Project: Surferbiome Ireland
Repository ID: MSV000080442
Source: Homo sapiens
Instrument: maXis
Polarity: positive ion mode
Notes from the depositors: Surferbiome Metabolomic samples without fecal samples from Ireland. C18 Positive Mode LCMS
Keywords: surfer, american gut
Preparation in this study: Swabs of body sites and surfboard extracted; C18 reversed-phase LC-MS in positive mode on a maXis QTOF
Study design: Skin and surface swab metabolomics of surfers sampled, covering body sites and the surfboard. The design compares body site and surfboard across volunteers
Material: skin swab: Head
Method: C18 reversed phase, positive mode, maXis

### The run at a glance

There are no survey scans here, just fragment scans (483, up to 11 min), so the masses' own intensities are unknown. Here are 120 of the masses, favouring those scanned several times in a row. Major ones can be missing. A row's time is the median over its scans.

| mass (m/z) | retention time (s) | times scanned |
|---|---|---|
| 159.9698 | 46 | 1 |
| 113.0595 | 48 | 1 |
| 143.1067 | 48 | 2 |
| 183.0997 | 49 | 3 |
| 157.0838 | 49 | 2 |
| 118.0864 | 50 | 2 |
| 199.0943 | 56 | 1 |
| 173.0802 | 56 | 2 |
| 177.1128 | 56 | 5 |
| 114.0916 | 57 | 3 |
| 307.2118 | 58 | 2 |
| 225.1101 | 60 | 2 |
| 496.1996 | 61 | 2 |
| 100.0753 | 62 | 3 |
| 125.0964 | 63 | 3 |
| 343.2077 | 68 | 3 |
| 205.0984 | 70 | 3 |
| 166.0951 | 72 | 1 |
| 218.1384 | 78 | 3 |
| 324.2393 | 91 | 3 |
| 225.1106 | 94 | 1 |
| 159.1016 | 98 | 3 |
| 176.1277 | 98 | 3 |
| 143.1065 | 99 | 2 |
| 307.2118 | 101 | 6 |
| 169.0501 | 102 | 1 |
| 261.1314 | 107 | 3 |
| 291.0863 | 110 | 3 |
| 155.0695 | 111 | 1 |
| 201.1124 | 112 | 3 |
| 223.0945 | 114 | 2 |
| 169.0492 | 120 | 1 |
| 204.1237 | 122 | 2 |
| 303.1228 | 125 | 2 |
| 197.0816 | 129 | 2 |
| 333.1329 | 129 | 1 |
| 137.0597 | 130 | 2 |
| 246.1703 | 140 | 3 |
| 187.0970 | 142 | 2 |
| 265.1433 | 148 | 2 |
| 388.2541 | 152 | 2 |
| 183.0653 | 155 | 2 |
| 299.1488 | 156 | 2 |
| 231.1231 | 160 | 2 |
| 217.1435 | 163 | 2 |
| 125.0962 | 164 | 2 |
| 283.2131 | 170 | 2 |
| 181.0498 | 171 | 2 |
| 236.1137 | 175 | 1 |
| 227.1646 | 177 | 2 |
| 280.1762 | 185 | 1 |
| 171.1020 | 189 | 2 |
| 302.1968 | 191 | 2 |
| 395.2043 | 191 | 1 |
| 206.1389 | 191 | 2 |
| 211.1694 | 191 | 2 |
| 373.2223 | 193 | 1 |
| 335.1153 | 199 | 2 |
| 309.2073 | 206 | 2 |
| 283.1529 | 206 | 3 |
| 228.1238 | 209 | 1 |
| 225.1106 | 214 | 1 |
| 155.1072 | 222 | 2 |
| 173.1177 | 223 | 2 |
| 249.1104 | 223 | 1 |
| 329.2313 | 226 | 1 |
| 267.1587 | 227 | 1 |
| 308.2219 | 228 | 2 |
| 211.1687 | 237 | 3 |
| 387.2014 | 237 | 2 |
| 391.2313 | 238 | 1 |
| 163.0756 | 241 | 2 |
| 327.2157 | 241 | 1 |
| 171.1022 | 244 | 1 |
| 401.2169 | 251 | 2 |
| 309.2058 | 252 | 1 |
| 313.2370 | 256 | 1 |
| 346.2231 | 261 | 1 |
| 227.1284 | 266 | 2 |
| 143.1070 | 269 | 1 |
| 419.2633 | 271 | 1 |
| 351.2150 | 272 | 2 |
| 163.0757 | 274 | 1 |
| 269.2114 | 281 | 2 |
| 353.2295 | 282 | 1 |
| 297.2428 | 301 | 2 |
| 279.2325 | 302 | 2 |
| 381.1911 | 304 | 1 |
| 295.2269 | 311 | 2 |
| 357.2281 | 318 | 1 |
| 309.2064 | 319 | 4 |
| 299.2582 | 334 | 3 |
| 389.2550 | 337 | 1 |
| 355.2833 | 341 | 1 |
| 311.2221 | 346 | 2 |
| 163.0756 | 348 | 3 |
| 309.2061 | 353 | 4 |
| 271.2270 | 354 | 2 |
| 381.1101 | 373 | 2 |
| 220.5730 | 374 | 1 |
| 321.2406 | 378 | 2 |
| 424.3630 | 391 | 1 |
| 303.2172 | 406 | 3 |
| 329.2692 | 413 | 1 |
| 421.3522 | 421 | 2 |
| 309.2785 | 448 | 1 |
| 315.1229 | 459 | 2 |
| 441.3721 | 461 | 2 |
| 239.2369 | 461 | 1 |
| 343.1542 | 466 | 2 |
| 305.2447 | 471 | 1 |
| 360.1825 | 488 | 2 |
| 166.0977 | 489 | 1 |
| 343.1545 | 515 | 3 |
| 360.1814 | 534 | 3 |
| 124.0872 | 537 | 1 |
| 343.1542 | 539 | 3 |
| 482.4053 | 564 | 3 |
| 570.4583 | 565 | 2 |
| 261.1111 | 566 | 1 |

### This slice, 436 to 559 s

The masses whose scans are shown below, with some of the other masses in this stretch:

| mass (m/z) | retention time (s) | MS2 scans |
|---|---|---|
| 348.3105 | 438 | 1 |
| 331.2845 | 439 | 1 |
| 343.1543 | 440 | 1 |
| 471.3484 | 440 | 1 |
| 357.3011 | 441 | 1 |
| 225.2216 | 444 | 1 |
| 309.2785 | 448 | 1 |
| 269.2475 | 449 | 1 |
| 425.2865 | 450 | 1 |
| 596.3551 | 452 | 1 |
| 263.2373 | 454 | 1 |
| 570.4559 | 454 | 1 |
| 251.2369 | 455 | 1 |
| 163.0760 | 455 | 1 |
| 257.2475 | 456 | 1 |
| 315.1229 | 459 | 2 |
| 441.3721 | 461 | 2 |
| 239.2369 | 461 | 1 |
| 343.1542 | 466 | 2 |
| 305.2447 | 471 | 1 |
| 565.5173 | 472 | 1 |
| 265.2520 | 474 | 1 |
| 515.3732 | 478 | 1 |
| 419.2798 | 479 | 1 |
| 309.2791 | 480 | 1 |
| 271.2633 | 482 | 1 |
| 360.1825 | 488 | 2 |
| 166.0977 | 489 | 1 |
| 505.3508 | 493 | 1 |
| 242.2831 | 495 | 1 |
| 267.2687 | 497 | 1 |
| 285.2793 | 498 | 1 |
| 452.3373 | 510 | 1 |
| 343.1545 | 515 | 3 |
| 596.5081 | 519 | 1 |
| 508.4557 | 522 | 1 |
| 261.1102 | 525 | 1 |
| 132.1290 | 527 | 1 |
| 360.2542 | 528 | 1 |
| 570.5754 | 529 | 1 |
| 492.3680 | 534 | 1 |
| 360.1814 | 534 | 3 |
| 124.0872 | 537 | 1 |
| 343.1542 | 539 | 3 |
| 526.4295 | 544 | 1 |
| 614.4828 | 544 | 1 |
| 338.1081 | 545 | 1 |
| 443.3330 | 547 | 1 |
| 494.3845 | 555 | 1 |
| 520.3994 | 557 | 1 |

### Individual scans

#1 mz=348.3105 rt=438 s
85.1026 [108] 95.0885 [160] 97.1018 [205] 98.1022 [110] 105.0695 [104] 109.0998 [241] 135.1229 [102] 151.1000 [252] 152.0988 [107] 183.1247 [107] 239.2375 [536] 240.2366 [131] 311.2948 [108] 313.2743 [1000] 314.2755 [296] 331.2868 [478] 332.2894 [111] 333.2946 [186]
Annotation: The ion is C19H42NO4+.

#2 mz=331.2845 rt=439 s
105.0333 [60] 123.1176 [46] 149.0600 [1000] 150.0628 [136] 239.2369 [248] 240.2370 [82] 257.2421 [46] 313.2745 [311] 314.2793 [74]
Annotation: Best ion formula, uncertain: C19H39O4+. A better scan would help confirm this.

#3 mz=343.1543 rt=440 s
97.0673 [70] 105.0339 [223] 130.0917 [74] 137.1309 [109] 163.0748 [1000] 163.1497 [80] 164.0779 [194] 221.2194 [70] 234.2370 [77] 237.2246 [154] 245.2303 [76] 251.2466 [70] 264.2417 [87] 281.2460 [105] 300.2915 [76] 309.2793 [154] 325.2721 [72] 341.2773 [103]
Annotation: [M+H]+ of C20H22O5; probably Di(propylene glycol) dibenzoate, CC(COCC(C)OC(=O)c1ccccc1)OC(=O)c1ccccc1 or a near isomer.
Fragment ions:
163.0748 C10H11O2+
105.0339 C7H5O+
Ranked candidates for C20H22O5 [M+H]+:
Di(propylene glycol) dibenzoate, CC(COCC(C)OC(=O)c1ccccc1)OC(=O)c1ccccc1, p=0.43
3-(3-benzoyloxypropoxy)propyl benzoate, O=C(OCCCOCCCOC(=O)c1ccccc1)c1ccccc1, p=0.08
2-(2-benzoyloxypropoxy)propyl benzoate, CC(COC(=O)c1ccccc1)OCC(C)OC(=O)c1ccccc1, p=0.06
other, p=0.43

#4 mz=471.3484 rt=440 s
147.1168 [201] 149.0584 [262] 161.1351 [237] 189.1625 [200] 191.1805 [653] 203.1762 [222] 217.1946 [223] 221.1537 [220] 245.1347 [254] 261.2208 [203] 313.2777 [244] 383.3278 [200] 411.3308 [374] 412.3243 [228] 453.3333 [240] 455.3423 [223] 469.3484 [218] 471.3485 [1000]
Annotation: Best ion formula, uncertain: C30H47O4+. A better scan would help confirm this.

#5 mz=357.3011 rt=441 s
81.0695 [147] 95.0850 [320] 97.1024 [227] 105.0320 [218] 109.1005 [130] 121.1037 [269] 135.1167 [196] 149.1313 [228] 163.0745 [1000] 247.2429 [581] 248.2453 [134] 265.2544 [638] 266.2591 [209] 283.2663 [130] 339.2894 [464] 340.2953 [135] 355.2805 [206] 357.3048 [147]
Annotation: The ion is C21H41O4+.

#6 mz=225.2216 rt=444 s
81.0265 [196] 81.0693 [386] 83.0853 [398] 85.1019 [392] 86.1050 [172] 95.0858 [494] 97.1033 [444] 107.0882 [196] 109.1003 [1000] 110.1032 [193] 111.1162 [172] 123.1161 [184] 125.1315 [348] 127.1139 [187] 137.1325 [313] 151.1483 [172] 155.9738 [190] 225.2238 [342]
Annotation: The ion is C15H29O+.
Fragment ions:
225.2238 C15H29O+ (precursor)
151.1483 C11H19+
137.1325 C10H17+
125.1315 C9H17+
123.1161 C9H15+
111.1162 C8H15+
109.1003 C8H13+
95.0858 C7H11+
85.1019 C6H13+
83.0853 C6H11+
81.0693 C6H9+

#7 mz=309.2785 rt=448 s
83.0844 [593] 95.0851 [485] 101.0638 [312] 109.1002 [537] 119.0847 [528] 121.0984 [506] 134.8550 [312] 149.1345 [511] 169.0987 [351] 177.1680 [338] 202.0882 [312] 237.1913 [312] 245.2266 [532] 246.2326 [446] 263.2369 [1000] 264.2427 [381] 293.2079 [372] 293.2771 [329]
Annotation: Likely the lipid FA 18:2 ethyl ester (C20H36O2, [M+H]+). Much of the strong signal is not assigned to this ion.

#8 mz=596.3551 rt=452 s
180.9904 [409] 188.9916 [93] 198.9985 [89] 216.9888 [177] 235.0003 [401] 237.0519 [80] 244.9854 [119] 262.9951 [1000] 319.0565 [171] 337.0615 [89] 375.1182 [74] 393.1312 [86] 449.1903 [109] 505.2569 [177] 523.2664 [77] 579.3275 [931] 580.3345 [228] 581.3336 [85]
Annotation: Best ion formula, uncertain: C28H55NO10P+.
Fragment ions:
579.3275 C28H52O10P+
523.2664 C24H44O10P+
319.0565 C12H16O8P+
262.9951 C8H8O8P+
244.9854 C8H6O7P+
237.0519 C8H14O6P+
235.0003 C7H8O7P+
216.9888 C7H6O6P+
180.9904 C4H6O6P+

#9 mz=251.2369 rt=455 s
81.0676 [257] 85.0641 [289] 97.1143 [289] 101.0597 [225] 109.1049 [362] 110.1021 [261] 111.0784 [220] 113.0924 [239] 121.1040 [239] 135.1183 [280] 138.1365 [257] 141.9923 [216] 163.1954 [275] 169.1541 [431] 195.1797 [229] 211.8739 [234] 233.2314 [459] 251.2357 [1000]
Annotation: Best ion formula, uncertain: C17H31O+. Much of the strong signal is not assigned to this ion.

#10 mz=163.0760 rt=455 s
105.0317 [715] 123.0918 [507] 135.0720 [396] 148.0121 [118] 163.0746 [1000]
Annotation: The ion is C10H11O2+. A better scan would help confirm this. Much of the strong signal is not assigned to this ion.

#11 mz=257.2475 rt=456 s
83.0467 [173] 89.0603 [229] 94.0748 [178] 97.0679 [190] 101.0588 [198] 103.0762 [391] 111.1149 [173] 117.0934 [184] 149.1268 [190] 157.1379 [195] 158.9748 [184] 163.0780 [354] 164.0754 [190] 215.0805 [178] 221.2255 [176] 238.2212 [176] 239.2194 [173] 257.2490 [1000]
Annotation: Best ion formula, uncertain: C16H33O2+. Much of the strong signal is not assigned to this ion.

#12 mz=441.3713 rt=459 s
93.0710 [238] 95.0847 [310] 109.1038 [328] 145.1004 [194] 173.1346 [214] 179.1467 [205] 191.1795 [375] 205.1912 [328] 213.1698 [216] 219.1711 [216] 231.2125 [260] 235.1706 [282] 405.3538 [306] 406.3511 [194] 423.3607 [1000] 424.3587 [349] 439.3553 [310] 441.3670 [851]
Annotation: Precursor loses H2O to 423.3607. By mass alone: 145.1004 C11H13+, 95.0847 C7H11+. No formula scored well. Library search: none.

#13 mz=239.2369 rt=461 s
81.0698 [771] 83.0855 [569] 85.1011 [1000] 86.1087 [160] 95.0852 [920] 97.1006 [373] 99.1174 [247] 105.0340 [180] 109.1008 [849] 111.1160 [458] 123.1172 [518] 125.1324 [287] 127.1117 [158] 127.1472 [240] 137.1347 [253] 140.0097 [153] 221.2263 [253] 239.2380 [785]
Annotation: The ion is C16H31O+. Likely class: Fatty Acyls.
Fragment ions:
239.2380 C16H31O+ (precursor)
221.2263 C16H29+
127.1472 C9H19+
127.1117 C8H15O+
125.1324 C9H17+
123.1172 C9H15+
111.1160 C8H15+
109.1008 C8H13+
99.1174 C7H15+
97.1006 C7H13+
95.0852 C7H11+
85.1011 C6H13+
83.0855 C6H11+
81.0698 C6H9+

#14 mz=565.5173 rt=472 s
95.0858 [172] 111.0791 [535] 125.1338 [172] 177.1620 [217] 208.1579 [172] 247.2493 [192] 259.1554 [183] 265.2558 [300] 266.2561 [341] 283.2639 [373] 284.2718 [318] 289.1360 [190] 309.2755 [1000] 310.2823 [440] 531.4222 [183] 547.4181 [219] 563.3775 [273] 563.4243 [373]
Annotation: The ion is C36H69O4+. A better scan would help confirm this. Much of the strong signal is not assigned to this ion.

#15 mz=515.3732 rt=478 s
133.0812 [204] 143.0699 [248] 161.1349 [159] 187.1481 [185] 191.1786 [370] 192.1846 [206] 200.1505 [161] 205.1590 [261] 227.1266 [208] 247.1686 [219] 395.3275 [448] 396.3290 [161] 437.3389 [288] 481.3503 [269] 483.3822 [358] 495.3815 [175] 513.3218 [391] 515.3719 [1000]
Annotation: Best ion formula, uncertain: C32H51O5+.

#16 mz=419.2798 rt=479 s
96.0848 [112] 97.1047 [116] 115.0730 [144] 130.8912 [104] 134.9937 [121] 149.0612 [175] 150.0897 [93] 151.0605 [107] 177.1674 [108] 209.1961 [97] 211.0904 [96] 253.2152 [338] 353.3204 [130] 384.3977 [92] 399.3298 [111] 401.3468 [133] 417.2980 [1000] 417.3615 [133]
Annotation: Best ion formula, uncertain: C25H39O5+. Much of the strong signal is not assigned to this ion.

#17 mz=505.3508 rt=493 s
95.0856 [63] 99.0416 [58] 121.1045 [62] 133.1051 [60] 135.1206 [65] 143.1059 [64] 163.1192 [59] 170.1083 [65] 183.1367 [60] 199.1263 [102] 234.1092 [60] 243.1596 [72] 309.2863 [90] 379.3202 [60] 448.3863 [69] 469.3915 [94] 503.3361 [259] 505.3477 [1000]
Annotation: By mass alone: 95.0856 C7H11+. No formula scored well. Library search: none.

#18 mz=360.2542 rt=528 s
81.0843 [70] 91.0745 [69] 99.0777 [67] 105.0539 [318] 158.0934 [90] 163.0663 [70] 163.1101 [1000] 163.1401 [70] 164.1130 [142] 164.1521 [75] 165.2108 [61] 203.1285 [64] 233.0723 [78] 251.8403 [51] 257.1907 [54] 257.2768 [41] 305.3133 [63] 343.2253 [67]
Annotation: Best ion formula, uncertain: C22H34NO3+.

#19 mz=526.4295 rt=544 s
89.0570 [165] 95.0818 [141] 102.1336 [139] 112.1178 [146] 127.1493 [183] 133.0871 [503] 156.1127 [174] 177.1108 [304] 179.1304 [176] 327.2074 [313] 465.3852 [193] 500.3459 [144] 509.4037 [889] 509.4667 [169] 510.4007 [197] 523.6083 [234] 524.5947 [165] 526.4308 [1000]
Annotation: Best ion formula, uncertain: C27H60NO8+. The call may need more than this one scan.

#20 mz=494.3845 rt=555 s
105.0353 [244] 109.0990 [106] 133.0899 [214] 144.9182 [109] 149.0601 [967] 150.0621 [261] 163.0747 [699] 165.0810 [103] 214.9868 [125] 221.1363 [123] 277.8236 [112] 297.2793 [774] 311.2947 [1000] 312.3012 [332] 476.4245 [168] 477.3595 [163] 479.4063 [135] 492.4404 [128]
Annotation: Best ion formula, uncertain: C29H52NO5+.
Fragment ions:
477.3595 C29H49O5+
311.2947 C20H39O2+
297.2793 C19H37O2+
163.0747 C10H11O2+
149.0601 C9H9O2+

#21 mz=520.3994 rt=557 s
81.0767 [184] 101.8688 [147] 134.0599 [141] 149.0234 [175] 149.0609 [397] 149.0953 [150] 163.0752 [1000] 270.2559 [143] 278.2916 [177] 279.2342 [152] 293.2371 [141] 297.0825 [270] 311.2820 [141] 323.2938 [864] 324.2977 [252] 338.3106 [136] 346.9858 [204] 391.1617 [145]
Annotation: Best ion formula, uncertain: C31H54NO5+.

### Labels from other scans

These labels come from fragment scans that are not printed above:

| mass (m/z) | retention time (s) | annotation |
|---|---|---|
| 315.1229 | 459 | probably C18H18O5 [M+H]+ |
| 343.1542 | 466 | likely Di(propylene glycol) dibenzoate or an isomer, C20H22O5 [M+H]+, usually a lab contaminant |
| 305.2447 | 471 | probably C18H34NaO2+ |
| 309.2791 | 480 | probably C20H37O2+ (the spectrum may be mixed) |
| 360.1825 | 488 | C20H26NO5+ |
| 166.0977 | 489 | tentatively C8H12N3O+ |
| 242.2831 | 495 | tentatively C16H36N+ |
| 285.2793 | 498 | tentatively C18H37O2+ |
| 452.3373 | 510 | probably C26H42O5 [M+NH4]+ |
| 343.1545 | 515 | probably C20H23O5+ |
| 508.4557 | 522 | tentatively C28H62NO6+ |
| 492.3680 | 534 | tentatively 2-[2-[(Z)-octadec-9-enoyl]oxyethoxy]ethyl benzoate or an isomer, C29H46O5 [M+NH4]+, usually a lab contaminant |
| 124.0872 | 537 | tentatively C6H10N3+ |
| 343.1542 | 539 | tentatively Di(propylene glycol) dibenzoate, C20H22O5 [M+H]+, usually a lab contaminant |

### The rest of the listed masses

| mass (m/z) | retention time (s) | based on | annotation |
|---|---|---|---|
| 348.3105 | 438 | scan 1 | probably C19H42NO4+ |
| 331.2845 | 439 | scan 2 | tentatively C19H39O4+ |
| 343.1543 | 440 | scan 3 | likely Di(propylene glycol) dibenzoate or an isomer, C20H22O5 [M+H]+, usually a lab contaminant |
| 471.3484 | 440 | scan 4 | tentatively C30H47O4+ |
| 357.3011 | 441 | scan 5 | probably C21H41O4+ |
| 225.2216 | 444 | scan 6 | C15H29O+ |
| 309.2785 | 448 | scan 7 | likely FA 18:2 ethyl ester, C20H36O2 [M+H]+ (the spectrum may be mixed) |
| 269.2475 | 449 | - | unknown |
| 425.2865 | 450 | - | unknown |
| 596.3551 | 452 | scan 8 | tentatively C28H55NO10P+ |
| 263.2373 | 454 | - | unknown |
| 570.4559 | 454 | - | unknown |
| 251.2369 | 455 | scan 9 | tentatively C17H31O+ (the spectrum may be mixed) |
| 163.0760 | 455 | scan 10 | probably C10H11O2+ (the spectrum may be mixed) |
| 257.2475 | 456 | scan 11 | tentatively C16H33O2+ (the spectrum may be mixed) |
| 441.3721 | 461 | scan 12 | unknown |
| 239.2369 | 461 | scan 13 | C16H31O+ |
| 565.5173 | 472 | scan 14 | probably C36H69O4+ (the spectrum may be mixed) |
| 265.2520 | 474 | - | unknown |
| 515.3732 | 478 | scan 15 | tentatively C32H51O5+ |
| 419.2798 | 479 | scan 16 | tentatively C25H39O5+ (the spectrum may be mixed) |
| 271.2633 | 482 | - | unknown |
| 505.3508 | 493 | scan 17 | unknown |
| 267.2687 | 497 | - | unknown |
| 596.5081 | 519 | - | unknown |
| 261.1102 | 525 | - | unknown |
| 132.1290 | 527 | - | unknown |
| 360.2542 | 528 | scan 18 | tentatively C22H34NO3+ |
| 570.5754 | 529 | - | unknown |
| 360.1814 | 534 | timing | probably [M+NH4]+ of the molecule that gives 343.1542 (tentatively Di(propylene glycol) dibenzoate), usually a lab contaminant |
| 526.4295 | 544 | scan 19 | tentatively C27H60NO8+ |
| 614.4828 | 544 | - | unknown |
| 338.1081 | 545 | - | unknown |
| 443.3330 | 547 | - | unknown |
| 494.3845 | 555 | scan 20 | tentatively C29H52NO5+ |
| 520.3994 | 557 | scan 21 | tentatively C31H54NO5+ |

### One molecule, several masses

- At 539 s, 2 masses probably come from one molecule, tentatively Di(propylene glycol) dibenzoate (C20H22O5), usually a lab contaminant: 343.1542 [M+H]+ and 360.1814 [M+NH4]+.